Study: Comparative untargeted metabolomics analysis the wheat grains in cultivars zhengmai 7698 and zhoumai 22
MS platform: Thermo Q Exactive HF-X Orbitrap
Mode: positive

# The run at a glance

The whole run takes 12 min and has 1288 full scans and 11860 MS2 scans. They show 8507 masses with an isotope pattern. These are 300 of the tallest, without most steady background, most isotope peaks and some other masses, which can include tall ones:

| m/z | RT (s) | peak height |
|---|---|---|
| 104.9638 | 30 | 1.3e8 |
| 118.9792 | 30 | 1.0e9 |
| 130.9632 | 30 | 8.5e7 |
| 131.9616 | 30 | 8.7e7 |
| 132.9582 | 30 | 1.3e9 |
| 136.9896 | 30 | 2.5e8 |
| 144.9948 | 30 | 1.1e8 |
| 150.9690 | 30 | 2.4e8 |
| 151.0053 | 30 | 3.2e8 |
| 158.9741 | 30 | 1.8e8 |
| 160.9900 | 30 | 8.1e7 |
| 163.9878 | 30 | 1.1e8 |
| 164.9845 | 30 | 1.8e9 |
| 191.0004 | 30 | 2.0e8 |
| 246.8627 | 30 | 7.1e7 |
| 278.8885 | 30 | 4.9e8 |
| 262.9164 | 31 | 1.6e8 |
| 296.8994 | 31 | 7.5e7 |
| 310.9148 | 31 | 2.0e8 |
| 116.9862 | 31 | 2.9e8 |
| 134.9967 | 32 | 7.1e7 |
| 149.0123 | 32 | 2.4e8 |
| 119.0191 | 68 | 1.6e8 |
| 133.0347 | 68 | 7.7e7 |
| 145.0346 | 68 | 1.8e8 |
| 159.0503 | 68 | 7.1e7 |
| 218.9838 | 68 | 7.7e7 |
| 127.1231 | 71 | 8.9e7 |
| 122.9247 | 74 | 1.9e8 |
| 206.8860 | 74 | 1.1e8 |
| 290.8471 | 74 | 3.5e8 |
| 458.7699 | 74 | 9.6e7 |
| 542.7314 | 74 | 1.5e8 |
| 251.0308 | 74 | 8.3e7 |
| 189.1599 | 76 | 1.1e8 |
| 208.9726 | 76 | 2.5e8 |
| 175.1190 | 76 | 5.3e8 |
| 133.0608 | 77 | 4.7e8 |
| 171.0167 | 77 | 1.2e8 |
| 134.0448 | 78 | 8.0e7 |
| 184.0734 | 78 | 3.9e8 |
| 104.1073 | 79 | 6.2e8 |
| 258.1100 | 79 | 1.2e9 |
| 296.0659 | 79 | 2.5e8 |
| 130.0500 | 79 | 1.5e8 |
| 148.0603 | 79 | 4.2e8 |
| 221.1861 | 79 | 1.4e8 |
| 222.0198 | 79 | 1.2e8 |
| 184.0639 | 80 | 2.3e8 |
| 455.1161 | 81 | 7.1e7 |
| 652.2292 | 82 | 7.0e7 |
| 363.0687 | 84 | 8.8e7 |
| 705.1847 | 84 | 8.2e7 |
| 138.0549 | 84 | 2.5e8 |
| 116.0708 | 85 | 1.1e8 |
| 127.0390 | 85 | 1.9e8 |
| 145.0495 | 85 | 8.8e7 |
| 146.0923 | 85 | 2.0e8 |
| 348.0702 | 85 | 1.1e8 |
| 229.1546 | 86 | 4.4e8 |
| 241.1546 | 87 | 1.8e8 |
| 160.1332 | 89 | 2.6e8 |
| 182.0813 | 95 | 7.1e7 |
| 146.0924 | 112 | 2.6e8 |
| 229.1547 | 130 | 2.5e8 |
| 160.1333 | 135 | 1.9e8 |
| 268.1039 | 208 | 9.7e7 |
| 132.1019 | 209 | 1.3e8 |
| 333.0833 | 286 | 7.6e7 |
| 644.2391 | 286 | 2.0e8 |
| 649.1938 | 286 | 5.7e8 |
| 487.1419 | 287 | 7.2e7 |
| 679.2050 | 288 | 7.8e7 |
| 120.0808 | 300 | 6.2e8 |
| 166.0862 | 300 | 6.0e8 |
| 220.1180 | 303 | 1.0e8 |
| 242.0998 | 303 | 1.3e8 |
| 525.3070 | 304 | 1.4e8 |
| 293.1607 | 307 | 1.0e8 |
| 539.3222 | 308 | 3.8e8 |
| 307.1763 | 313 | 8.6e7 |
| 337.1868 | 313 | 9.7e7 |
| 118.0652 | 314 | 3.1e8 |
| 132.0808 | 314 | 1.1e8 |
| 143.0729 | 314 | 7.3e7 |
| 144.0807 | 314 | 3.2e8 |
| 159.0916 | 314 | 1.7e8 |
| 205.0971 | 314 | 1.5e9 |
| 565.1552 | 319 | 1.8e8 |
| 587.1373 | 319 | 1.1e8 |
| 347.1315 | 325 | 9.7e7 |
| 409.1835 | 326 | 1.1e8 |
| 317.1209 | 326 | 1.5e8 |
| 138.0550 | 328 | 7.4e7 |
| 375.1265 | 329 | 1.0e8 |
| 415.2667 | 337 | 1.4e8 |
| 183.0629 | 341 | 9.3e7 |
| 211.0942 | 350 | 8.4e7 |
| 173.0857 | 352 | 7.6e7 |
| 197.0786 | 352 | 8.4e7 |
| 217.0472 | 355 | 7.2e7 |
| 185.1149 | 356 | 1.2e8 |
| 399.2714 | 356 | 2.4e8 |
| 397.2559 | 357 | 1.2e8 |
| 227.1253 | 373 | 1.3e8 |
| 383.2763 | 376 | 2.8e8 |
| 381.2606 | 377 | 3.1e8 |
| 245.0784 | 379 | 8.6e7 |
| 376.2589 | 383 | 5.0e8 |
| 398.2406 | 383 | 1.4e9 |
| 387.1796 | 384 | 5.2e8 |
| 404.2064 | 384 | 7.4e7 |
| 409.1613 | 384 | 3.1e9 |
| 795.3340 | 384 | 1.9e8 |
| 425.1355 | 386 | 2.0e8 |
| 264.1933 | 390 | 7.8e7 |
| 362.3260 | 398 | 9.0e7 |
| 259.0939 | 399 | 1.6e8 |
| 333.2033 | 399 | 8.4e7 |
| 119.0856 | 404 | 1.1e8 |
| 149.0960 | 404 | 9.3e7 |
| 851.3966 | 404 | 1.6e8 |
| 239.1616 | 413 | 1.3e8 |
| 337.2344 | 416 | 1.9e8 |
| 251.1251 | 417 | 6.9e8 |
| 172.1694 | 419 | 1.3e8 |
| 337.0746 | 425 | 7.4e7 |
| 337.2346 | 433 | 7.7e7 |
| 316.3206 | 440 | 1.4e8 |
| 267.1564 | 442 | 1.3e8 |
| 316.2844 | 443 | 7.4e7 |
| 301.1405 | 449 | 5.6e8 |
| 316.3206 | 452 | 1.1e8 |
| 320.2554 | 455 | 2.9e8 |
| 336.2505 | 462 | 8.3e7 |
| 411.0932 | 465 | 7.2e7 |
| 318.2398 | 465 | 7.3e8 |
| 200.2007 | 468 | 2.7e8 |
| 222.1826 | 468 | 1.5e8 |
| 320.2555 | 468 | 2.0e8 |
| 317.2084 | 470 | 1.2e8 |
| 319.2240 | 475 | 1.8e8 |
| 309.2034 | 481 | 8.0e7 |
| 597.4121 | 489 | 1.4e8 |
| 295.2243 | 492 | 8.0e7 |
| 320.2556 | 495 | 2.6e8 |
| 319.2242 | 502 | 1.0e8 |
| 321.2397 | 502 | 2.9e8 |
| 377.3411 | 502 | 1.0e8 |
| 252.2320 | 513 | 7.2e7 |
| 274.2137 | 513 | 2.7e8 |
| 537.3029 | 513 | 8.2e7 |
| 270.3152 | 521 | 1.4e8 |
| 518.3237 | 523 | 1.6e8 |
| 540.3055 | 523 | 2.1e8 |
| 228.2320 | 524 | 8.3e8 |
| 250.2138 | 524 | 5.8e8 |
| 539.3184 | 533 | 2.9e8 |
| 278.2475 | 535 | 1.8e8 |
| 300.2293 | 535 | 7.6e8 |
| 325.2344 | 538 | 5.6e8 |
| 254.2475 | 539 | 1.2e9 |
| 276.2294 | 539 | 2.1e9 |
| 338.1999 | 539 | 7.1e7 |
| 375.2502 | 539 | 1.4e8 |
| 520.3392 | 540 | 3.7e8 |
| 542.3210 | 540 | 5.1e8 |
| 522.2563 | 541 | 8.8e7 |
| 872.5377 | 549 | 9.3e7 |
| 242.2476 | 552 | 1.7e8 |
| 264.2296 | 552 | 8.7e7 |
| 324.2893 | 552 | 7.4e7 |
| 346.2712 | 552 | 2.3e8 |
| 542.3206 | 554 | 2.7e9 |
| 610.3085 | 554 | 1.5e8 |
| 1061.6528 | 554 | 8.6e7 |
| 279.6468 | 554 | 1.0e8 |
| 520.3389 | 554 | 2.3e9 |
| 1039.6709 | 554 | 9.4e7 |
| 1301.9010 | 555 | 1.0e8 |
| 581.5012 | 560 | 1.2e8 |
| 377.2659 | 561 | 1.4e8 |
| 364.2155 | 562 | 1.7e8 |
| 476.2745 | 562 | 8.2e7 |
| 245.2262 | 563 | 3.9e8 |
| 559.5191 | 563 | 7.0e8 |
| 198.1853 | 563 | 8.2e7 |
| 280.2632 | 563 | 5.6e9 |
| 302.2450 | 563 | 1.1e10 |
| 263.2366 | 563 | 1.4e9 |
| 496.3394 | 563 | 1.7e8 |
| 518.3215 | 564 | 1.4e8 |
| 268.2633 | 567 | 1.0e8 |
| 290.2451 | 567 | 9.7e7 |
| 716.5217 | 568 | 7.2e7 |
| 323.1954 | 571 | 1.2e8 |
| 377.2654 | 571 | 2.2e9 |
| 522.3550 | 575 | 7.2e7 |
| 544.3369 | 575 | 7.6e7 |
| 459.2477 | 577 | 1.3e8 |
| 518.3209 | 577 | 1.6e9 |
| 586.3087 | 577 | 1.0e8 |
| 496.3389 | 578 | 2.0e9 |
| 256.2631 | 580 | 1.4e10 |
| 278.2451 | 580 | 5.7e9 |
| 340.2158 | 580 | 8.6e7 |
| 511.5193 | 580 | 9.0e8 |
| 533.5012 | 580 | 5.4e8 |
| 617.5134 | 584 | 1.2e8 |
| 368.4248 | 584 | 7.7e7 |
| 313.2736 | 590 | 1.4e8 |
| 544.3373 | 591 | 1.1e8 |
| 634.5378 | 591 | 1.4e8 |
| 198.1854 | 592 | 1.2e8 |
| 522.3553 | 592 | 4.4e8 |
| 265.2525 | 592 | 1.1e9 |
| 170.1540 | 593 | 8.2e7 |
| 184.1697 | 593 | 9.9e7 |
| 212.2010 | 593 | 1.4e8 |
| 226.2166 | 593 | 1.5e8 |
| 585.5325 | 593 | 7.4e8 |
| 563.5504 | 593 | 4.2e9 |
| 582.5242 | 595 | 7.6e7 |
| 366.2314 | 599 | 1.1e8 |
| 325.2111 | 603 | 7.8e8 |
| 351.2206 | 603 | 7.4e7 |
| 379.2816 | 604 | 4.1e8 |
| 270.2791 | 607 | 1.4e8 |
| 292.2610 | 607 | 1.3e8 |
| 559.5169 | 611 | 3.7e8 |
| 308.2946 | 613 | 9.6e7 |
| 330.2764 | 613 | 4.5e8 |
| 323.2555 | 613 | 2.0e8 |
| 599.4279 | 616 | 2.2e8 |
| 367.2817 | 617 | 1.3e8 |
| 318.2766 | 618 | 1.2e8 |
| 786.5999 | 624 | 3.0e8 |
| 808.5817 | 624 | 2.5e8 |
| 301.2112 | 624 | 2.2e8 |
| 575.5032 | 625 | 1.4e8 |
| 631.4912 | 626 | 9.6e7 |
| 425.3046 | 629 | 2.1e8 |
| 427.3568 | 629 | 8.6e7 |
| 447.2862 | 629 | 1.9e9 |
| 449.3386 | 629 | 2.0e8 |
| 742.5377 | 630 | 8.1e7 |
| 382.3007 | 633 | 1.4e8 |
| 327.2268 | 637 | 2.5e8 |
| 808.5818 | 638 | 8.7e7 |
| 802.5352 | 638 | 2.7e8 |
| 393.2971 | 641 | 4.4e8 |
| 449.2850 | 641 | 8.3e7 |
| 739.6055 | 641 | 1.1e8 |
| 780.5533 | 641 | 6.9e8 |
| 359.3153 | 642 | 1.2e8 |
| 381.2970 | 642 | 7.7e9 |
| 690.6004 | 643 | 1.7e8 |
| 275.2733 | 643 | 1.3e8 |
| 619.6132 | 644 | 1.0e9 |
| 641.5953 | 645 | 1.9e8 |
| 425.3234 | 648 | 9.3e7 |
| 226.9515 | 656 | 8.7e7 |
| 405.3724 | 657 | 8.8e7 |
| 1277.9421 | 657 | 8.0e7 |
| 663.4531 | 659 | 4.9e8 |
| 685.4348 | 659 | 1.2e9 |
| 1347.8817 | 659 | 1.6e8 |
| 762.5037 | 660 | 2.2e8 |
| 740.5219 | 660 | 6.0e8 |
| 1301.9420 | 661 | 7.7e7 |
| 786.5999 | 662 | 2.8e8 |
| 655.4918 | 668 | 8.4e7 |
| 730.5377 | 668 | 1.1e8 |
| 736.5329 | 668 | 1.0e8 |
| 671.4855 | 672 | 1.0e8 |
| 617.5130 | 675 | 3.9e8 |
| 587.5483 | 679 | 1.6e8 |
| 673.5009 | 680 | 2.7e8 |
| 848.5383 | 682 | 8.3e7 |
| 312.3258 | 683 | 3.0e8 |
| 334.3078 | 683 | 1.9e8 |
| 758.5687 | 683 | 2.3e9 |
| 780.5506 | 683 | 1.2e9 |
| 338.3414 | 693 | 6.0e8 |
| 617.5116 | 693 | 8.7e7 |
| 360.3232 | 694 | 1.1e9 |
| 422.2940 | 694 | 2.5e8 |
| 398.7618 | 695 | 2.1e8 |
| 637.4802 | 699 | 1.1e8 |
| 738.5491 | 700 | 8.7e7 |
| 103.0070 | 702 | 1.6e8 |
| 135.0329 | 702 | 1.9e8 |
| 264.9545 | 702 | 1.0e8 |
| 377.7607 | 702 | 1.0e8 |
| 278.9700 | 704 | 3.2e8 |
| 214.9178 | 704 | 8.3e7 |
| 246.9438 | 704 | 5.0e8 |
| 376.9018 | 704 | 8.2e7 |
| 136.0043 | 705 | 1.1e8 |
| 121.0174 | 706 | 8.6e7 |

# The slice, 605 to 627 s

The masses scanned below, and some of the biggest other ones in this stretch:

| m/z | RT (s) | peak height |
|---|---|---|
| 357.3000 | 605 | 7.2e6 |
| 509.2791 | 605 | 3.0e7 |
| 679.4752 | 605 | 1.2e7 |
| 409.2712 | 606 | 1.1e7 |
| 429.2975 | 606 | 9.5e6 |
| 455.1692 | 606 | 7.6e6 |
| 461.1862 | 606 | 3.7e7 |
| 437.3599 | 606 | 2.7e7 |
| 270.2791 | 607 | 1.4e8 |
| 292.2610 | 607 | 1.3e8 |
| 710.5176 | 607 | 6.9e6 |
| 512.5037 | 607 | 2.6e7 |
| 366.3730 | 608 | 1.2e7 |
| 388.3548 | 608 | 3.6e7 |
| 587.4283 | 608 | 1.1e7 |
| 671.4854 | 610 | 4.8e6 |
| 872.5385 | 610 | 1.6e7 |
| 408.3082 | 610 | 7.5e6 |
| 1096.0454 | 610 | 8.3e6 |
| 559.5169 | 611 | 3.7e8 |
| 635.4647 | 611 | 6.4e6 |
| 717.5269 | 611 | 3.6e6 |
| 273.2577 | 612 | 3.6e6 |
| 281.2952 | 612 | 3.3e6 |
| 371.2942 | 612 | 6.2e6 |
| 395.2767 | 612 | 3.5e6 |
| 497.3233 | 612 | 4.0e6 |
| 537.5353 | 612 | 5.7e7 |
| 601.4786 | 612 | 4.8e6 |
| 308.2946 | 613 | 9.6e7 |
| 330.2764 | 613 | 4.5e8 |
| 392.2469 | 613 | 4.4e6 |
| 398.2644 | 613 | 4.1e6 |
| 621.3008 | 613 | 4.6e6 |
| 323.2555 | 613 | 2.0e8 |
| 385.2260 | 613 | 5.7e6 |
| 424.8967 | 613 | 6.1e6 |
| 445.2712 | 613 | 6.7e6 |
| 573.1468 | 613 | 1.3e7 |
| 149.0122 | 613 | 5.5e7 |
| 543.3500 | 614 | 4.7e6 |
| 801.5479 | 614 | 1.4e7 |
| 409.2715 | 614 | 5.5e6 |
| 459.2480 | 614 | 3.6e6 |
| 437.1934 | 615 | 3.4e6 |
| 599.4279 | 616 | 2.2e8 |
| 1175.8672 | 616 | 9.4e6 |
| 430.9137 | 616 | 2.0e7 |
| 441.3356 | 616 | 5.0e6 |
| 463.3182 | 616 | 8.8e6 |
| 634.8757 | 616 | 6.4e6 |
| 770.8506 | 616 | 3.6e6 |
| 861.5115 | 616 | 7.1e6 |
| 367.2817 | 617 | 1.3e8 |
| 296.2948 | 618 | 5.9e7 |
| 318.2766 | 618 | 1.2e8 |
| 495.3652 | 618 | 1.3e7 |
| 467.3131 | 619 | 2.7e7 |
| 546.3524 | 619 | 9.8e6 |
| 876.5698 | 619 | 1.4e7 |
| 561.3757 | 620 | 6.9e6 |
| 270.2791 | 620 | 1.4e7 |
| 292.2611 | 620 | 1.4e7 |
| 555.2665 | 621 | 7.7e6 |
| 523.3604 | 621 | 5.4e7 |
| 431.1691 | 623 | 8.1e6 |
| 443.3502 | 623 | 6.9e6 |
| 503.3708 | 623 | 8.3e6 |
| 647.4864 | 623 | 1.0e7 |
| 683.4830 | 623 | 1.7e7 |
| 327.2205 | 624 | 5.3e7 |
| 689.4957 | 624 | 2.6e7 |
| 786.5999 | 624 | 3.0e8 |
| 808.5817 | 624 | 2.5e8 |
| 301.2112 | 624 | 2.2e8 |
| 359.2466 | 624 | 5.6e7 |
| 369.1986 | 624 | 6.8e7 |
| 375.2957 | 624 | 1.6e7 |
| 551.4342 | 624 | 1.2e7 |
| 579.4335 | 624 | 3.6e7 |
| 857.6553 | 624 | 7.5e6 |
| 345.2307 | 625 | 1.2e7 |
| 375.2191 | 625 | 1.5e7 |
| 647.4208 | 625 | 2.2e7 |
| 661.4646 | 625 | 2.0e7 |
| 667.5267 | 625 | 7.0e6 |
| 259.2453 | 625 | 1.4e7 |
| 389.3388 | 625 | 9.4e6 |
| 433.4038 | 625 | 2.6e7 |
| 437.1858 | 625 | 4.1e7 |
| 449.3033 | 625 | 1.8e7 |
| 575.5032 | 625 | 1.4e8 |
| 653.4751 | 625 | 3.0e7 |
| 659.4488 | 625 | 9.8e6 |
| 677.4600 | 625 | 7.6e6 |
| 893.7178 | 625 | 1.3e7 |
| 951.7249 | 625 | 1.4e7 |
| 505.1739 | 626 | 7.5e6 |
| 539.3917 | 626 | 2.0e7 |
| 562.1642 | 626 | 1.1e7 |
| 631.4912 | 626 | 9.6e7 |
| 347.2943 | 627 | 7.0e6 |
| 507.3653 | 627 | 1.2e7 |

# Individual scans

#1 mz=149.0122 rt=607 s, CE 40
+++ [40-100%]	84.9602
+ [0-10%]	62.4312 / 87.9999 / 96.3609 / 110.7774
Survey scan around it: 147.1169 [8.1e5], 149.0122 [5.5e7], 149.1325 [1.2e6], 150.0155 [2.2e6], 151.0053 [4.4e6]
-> Probably not a sample metabolite as such: calcium adduct ion, CaC3H9O4+. A better scan would help confirm this. Estimated probability 0.94.

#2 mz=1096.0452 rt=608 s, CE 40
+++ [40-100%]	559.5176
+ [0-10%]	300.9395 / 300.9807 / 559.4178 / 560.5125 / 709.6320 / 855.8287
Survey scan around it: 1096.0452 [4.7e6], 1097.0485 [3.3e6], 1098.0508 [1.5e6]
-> The ion is C68H136N4NaO4+. This ion alone may not settle the call. Some main peaks are unassigned, so the spectrum may be mixed.

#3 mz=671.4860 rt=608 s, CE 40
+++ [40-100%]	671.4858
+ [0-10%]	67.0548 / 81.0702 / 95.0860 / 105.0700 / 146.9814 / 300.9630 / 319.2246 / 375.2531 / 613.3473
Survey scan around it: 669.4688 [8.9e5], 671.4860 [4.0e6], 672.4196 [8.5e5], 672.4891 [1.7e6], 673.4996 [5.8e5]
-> Tentative composition C39H68NaO7+. A better scan would help confirm this.

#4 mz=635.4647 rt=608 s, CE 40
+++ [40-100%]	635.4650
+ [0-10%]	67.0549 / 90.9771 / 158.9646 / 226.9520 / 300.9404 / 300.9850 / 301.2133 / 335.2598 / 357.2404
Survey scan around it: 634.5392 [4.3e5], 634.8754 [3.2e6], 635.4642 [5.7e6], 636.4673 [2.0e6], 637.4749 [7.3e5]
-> The ion is C39H64NaO5+. This ion alone may not settle the call.

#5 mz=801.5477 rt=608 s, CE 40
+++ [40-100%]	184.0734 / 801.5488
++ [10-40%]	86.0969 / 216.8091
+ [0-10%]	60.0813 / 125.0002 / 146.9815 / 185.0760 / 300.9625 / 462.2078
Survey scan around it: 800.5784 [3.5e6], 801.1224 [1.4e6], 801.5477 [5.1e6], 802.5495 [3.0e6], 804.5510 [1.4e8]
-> By mass alone: 86.0969 C5H12N+, 60.0813 C3H10N+.

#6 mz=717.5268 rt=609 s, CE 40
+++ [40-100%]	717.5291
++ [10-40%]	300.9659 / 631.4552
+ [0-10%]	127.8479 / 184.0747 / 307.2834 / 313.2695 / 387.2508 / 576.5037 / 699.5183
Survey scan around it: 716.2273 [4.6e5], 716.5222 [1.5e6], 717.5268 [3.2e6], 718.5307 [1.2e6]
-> Tentative composition C39H75NO8P+. The selected precursor is its M+1 isotope peak.

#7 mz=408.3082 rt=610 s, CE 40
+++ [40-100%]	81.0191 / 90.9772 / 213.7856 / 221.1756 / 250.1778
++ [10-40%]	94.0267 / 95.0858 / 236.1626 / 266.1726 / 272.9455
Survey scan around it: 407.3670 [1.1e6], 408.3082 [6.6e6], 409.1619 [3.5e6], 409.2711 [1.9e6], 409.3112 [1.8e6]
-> By mass alone: 95.0858 C7H11+.

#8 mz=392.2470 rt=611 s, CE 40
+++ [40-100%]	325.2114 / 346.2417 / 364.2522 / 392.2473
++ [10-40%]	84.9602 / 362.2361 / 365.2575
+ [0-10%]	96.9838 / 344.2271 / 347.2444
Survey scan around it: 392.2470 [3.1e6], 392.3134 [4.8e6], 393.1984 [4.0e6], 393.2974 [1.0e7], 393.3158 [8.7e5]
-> Losses from the precursor: CO to 364.2522, CH2O2 to 346.2417. The spectrum may be mixed.

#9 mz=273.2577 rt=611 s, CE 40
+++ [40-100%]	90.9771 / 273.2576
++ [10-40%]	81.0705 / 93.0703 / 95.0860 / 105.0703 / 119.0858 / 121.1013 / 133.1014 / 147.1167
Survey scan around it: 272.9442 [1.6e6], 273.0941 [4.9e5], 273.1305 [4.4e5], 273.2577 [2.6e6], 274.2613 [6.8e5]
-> The ion is C20H33+. Estimated probability 1.00. The spectrum may be mixed.
Peaks:
- 273.2576 C20H33+ (precursor)
- 147.1167 C11H15+
- 133.1014 C10H13+
- 121.1013 C9H13+
- 119.0858 C9H11+
- 105.0703 C8H9+
- 95.0860 C7H11+
- 93.0703 C7H9+
- 81.0705 C6H9+

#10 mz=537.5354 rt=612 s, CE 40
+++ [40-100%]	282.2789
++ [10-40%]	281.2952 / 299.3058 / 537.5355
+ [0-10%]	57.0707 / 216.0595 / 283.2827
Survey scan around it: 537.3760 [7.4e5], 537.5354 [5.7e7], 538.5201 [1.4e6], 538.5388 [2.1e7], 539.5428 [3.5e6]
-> Tentatively N-[2-(hexadecanoylamino)ethyl]hexadecanamide, CCCCCCCCCCCCCCCC(=O)NCCNC(=O)CCCCCCCCCCCCCCC or a related isomer (C34H68N2O2, [M+H]+). Estimated probability 0.68. Likely class: Fatty Acyls.
Peaks:
- 537.5355 C34H69N2O2+ (precursor)
- 299.3058 C18H39N2O+
- 282.2789 C18H36NO+
- 281.2952 C18H37N2+

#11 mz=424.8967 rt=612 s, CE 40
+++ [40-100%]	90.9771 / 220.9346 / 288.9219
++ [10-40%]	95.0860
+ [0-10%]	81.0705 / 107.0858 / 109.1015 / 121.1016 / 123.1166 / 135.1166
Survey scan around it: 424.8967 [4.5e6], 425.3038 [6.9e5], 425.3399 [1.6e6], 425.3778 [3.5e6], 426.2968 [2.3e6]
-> By mass alone: 121.1016 C9H13+, 109.1015 C8H13+, 107.0858 C8H11+, 95.0860 C7H11+, 81.0705 C6H9+. The spectrum may be mixed.

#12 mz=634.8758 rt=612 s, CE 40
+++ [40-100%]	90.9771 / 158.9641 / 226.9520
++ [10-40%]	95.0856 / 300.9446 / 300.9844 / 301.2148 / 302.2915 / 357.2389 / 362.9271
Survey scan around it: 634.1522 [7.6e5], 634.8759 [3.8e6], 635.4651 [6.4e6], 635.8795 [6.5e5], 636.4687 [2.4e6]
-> Likely salt cluster ion. Estimated probability 0.80. The spectrum may be mixed.

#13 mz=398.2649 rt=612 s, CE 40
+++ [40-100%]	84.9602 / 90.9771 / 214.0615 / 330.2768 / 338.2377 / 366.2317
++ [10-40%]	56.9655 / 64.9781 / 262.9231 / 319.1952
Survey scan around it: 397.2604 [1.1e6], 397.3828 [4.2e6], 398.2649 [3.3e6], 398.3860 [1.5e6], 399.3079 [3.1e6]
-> No confident match or formula.

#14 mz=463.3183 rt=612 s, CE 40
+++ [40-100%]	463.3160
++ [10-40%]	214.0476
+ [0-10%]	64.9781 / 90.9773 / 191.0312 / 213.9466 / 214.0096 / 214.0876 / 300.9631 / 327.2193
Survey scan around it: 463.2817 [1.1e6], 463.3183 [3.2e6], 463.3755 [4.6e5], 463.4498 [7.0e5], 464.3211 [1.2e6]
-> No confident match or formula.

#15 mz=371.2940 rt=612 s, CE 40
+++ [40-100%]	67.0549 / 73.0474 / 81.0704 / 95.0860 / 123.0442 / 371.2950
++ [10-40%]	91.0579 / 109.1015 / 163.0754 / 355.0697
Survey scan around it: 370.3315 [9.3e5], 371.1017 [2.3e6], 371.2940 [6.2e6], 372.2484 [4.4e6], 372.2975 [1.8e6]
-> C25H39O2+; most likely C25H38O2 as [M+H]+. No structure assigned. Estimated probability 0.78.
Peaks:
- 371.2950 C25H39O2+ (precursor)
- 163.0754 C10H11O2+
- 123.0442 C7H7O2+
- 109.1015 C8H13+
- 95.0860 C7H11+
- 81.0704 C6H9+
- 67.0549 C5H7+

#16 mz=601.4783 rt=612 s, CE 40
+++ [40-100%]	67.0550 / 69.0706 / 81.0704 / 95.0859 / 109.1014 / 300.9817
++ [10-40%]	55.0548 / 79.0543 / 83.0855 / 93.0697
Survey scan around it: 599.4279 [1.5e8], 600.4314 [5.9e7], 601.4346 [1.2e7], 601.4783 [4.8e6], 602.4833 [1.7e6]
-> Tentative composition C36H66NaO5+. The spectrum may be mixed.
Peaks:
- 109.1014 C8H13+
- 95.0859 C7H11+
- 93.0697 C7H9+
- 83.0855 C6H11+
- 81.0704 C6H9+
- 79.0543 C6H7+
- 69.0706 C5H9+
- 67.0550 C5H7+
- 55.0548 C4H7+

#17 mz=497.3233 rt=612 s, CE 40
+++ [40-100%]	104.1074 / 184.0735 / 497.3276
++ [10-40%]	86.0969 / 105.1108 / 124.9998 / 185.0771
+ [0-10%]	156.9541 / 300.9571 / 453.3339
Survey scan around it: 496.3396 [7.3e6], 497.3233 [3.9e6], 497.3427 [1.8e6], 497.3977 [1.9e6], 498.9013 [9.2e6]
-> By mass alone: 104.1074 C5H14NO+, 86.0969 C5H12N+. Commonly read as 104.1074 (choline), though other structures fit. The spectrum may be mixed.

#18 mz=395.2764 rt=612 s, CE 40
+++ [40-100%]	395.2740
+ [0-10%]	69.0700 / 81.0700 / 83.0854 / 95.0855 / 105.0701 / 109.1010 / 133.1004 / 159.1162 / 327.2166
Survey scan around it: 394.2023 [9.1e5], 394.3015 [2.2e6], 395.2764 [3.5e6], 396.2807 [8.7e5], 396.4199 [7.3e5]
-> By mass alone: 109.1010 C8H13+, 105.0701 C8H9+, 95.0855 C7H11+, 83.0854 C6H11+, 81.0700 C6H9+, 69.0700 C5H9+.

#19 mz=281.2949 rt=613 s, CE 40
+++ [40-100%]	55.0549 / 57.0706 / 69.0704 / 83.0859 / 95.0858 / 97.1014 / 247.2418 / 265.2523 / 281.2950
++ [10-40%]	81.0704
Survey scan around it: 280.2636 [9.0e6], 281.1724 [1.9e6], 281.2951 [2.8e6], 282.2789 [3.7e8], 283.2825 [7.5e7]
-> Comes out with scan 10, which has this ion among its fragments, so it may be a piece formed before the scan. From this scan alone: By mass alone: 97.1014 C7H13+, 95.0858 C7H11+, 83.0859 C6H11+, 81.0704 C6H9+, 69.0704 C5H9+, 57.0706 C4H9+, 55.0549 C4H7+. The spectrum may be mixed.

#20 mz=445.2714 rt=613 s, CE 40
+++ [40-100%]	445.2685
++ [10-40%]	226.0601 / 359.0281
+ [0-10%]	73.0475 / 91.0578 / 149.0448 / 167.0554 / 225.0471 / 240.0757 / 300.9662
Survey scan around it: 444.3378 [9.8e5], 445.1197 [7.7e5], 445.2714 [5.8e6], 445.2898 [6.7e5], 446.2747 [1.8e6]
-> Unknown.

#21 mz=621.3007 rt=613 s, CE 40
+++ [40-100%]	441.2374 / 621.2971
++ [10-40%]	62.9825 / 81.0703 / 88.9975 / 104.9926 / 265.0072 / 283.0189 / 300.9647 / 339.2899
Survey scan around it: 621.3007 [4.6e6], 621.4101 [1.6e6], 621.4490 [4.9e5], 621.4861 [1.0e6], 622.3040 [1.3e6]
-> Losses from the precursor: C6H12O6 to 441.2374. By mass alone: 81.0703 C6H9+.

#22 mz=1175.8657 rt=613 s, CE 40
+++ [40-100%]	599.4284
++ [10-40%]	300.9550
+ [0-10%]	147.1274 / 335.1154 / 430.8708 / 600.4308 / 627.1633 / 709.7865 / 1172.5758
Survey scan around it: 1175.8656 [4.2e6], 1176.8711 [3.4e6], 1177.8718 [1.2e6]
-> Tentative composition C70H120NaO12+. This ion alone may not settle the call. Some main peaks are unassigned, so the spectrum may be mixed.

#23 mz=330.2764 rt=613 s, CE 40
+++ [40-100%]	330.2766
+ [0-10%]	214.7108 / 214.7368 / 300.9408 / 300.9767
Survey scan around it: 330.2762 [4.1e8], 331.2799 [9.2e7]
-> The ion is C20H37NNaO+. This ion alone may not settle the call.

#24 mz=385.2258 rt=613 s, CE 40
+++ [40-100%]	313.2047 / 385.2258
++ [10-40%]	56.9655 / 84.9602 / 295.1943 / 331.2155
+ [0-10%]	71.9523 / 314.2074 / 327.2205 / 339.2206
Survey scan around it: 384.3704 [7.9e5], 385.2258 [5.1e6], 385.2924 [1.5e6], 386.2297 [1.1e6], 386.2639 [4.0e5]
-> Tentative formulas, best first: C19H34N2O4P+, score 0.09.

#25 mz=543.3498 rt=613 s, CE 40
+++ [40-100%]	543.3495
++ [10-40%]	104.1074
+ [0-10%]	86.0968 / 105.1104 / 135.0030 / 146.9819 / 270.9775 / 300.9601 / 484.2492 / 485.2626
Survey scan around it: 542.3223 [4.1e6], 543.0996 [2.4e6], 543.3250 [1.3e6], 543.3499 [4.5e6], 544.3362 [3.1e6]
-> By mass alone: 104.1074 C5H14NO+, 86.0968 C5H12N+. Commonly read as 104.1074 (choline), 86.0968 (leucine or isoleucine immonium), though other structures fit.

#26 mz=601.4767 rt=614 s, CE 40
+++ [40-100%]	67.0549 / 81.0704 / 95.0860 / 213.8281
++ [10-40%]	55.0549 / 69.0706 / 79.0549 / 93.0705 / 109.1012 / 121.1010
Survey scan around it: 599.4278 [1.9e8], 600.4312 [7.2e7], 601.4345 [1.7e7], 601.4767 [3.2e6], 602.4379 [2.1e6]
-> Tentative composition C36H66NaO5+. Estimated probability 0.59. The spectrum may be mixed.
Peaks:
- 121.1010 C9H13+
- 109.1012 C8H13+
- 95.0860 C7H11+
- 93.0705 C7H9+
- 81.0704 C6H9+
- 79.0549 C6H7+
- 69.0706 C5H9+
- 67.0549 C5H7+
- 55.0549 C4H7+

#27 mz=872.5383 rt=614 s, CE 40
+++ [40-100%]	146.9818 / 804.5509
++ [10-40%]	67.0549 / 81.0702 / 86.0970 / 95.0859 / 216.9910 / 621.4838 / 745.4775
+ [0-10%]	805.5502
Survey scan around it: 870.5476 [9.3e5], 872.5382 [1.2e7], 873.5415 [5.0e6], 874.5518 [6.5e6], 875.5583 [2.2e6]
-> By mass alone: 95.0859 C7H11+, 86.0970 C5H12N+, 81.0702 C6H9+, 67.0549 C5H7+. Commonly read as 86.0970 (leucine or isoleucine immonium), though other structures fit.

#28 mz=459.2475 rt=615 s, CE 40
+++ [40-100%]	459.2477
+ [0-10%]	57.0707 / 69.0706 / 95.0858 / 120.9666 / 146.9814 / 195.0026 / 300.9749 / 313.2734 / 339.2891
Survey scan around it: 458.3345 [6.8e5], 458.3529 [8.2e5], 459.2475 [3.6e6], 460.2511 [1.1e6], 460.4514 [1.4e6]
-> C21H41NaO7P+; most likely C21H41O7P as [M+Na]+. No structure assigned. Estimated probability 0.93. Likely class: Glycerophospholipids.
Peaks:
- 459.2477 C21H41NaO7P+ (precursor)
- 339.2891 C19H40NaO3+
- 313.2734 C19H37O3+
- 195.0026 C3H9NaO6P+
- 146.9814 C2H5NaO4P+
- 95.0858 C7H11+
- 69.0706 C5H9+
- 57.0707 C4H9+

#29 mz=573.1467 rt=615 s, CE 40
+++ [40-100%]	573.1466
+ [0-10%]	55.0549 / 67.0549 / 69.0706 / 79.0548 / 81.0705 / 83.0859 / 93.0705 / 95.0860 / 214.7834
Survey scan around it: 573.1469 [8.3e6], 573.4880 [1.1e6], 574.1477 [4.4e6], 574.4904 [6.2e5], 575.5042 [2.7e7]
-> By mass alone: 95.0860 C7H11+, 93.0705 C7H9+, 83.0859 C6H11+, 81.0705 C6H9+, 79.0548 C6H7+, 69.0706 C5H9+, 67.0549 C5H7+, 55.0549 C4H7+.

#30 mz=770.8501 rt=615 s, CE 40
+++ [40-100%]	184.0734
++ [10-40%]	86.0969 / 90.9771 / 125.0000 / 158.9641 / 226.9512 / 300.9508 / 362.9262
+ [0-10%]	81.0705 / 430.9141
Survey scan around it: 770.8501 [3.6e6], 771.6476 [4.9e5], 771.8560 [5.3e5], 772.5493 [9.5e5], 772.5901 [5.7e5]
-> By mass alone: 86.0969 C5H12N+, 81.0705 C6H9+.

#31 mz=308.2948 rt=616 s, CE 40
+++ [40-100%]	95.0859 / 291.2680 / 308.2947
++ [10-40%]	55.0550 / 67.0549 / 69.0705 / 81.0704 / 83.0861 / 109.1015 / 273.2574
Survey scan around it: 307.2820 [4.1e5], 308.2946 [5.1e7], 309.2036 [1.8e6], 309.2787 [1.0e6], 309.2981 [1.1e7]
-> C20H38NO+; most likely C20H37NO as [M+H]+. No structure assigned. Estimated probability 0.86.
Peaks:
- 308.2947 C20H38NO+ (precursor)
- 291.2680 C20H35O+ (loss of NH3)
- 273.2574 C20H33+ (loss of H2O + NH3)
- 109.1015 C8H13+
- 95.0859 C7H11+
- 83.0861 C6H11+
- 81.0704 C6H9+
- 69.0705 C5H9+
- 67.0549 C5H7+
- 55.0550 C4H7+

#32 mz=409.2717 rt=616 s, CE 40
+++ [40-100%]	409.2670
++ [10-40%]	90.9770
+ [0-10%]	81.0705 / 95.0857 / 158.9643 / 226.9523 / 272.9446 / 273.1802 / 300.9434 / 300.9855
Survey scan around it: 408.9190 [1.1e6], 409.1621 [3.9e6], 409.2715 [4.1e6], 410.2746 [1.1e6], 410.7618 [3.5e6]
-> By mass alone: 95.0857 C7H11+, 81.0705 C6H9+. The spectrum may be mixed.

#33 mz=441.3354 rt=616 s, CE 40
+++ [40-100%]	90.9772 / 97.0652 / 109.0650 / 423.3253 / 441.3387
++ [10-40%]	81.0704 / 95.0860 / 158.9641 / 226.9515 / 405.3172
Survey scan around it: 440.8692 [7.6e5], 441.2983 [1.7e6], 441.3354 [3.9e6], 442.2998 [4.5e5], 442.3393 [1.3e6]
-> C29H45O3+; most likely C29H44O3 as [M+H]+. No structure assigned. Estimated probability 0.77. Likely class: Steroids and steroid derivatives.
Peaks:
- 441.3387 C29H45O3+ (precursor)
- 423.3253 C29H43O2+ (loss of H2O)
- 405.3172 C29H41O+ (loss of 2 H2O)
- 109.0650 C7H9O+
- 97.0652 C6H9O+
- 95.0860 C7H11+
- 81.0704 C6H9+

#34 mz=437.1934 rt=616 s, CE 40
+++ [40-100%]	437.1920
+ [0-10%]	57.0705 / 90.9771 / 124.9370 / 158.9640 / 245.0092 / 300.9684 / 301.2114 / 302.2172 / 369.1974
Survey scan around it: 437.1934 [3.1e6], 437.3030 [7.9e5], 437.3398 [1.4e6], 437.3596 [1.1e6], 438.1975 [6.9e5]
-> By mass alone: 57.0705 C4H9+. The spectrum may be mixed.

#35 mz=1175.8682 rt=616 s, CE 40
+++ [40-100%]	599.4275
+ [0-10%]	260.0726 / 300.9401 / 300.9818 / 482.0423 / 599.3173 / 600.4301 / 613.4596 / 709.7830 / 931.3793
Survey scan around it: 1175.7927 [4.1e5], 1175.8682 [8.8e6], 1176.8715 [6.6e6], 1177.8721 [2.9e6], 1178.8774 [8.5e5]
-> The ion is C70H120NaO12+. This ion alone may not settle the call. Some main peaks are unassigned, so the spectrum may be mixed.

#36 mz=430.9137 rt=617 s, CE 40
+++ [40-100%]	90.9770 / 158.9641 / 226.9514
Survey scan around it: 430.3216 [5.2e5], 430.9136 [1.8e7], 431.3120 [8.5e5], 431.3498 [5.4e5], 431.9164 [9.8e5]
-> Likely salt cluster ion. Estimated probability 0.80.

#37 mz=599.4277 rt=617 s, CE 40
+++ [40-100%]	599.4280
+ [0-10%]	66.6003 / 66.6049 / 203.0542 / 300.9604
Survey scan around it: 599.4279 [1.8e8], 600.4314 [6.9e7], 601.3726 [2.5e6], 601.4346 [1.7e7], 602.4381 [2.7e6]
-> Tentative composition C35H60NaO6+.

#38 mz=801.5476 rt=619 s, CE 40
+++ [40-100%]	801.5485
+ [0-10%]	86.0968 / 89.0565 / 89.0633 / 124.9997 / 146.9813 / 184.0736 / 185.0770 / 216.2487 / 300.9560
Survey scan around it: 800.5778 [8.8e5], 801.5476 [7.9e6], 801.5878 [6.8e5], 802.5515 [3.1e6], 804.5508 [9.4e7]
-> By mass alone: 86.0968 C5H12N+.

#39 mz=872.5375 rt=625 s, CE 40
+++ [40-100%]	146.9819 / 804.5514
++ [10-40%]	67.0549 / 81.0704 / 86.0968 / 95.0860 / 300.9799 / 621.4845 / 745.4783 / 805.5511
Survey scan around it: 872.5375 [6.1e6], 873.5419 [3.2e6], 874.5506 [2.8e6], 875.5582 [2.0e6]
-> By mass alone: 95.0860 C7H11+, 86.0968 C5H12N+, 81.0704 C6H9+, 67.0549 C5H7+. Commonly read as 86.0968 (leucine or isoleucine immonium), though other structures fit.

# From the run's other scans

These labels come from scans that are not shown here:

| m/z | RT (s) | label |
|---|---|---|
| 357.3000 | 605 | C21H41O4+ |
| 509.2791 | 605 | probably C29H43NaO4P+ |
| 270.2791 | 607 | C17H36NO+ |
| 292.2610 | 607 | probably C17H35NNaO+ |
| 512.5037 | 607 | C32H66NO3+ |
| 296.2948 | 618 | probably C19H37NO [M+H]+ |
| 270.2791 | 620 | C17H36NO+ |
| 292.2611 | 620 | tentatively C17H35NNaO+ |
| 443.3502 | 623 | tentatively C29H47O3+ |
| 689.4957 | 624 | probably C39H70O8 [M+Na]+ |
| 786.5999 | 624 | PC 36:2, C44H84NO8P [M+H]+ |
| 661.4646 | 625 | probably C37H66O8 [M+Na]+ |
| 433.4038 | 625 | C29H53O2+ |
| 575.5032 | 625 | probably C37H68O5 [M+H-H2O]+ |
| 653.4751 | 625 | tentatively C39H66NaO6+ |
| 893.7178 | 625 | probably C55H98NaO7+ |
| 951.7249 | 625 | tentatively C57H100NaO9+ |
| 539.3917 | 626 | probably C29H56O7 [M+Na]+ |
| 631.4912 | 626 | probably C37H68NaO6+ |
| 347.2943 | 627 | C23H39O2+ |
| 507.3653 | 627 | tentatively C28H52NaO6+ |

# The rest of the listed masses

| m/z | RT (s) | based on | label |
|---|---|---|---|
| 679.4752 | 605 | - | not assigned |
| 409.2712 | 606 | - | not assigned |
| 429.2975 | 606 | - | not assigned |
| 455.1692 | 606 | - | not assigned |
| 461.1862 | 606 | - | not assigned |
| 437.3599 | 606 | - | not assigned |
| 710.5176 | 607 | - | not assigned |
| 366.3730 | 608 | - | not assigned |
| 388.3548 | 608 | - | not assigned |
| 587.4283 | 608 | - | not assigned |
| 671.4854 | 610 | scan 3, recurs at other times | tentatively C39H68NaO7+ (perhaps background, or a peak's tail) |
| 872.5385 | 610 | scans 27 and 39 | not assigned |
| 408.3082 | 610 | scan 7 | not assigned |
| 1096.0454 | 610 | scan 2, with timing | probably [2M+Na]+ of the molecule that gives 537.5353 (tentatively N-[2-(hexadecanoylamino)ethyl]hexadecanamide or an isomer), usually a lab contaminant |
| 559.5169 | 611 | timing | probably [M+Na]+ of the molecule that gives 537.5353 (tentatively N-[2-(hexadecanoylamino)ethyl]hexadecanamide or an isomer), usually a lab contaminant |
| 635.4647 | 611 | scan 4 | probably C39H64NaO5+ |
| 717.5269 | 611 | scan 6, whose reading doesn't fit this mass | not assigned |
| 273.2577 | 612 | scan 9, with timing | C20H33+, probably an in-source fragment of the molecule that gives 308.2946 (C20H37NO) |
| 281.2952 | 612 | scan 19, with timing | probably an in-source fragment of the molecule that gives 537.5353 (tentatively N-[2-(hexadecanoylamino)ethyl]hexadecanamide or an isomer), usually a lab contaminant |
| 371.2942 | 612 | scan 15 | probably C25H38O2 [M+H]+ |
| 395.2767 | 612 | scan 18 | not assigned |
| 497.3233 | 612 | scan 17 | not assigned |
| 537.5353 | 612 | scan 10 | tentatively N-[2-(hexadecanoylamino)ethyl]hexadecanamide or an isomer, C34H68N2O2 [M+H]+, usually a lab contaminant |
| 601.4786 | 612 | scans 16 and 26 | tentatively C36H66NaO5+ (the spectrum may be mixed) |
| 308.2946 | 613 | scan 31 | probably C20H37NO [M+H]+ |
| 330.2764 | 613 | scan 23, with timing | probably [M+Na]+ of the molecule that gives 308.2946 (C20H37NO) |
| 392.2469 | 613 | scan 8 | not assigned |
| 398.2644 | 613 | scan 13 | not assigned |
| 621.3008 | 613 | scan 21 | not assigned |
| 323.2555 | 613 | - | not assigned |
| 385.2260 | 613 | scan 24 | not assigned |
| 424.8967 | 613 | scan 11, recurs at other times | not assigned (perhaps background, or a peak's tail) |
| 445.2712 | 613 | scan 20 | not assigned |
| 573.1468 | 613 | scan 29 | not assigned |
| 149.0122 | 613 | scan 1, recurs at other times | probably a calcium adduct ion (perhaps background, or a peak's tail) |
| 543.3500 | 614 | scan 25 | not assigned |
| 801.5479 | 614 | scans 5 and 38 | not assigned |
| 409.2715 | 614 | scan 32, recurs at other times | not assigned (perhaps background, or a peak's tail) |
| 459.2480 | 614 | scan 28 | probably C21H41O7P [M+Na]+ |
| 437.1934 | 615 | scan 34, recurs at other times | not assigned (perhaps background, or a peak's tail) |
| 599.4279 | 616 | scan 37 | tentatively C35H60NaO6+ |
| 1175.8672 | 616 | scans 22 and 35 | tentatively C70H120NaO12+ (the spectrum may be mixed) |
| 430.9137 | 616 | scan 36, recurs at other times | probably a salt cluster ion (perhaps background, or a peak's tail) |
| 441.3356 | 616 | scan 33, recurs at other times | probably C29H44O3 [M+H]+ (perhaps background, or a peak's tail) |
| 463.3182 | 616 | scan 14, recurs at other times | not assigned (perhaps background, or a peak's tail) |
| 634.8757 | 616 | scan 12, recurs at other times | probably a salt cluster ion (perhaps background, or a peak's tail) |
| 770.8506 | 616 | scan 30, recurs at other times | not assigned (perhaps background, or a peak's tail) |
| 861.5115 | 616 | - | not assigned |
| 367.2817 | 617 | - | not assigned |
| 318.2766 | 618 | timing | probably [M+Na]+ of the molecule that gives 296.2948 (C19H37NO) |
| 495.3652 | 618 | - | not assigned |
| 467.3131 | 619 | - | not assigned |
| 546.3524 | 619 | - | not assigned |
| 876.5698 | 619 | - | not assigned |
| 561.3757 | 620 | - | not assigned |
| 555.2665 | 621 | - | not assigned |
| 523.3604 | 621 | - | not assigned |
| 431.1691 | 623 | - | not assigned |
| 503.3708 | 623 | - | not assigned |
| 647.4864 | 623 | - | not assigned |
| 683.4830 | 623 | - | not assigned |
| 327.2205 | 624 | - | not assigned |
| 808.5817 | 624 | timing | probably [M+Na]+ of the molecule that gives 786.5999 (PC 36:2) |
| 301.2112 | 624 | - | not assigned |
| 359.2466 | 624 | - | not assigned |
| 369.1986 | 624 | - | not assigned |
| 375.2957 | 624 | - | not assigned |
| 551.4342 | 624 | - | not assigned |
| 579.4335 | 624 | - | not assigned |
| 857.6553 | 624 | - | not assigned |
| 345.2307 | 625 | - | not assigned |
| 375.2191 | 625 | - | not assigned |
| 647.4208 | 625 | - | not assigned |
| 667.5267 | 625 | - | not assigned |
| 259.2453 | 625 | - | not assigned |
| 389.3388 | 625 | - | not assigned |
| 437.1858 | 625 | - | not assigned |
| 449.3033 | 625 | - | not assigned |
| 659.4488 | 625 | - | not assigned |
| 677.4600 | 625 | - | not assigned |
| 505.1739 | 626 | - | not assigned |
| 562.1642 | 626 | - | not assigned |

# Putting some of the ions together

- At 612 s, 4 masses probably come from one molecule, tentatively N-[2-(hexadecanoylamino)ethyl]hexadecanamide or an isomer (C34H68N2O2), usually a lab contaminant: 537.5353 [M+H]+, 559.5169 [M+Na]+, 1096.0454 [2M+Na]+ and 281.2952 fragment.
- At 613 s, 3 masses probably come from one molecule, C20H37NO: 308.2946 [M+H]+, 330.2764 [M+Na]+ and 273.2577 fragment.
- At 618 s, 2 masses probably come from one molecule, C19H37NO: 296.2948 [M+H]+ and 318.2766 [M+Na]+.
- At 624 s, 2 masses probably come from one molecule, PC 36:2 (C44H84NO8P): 786.5999 [M+H]+ and 808.5817 [M+Na]+.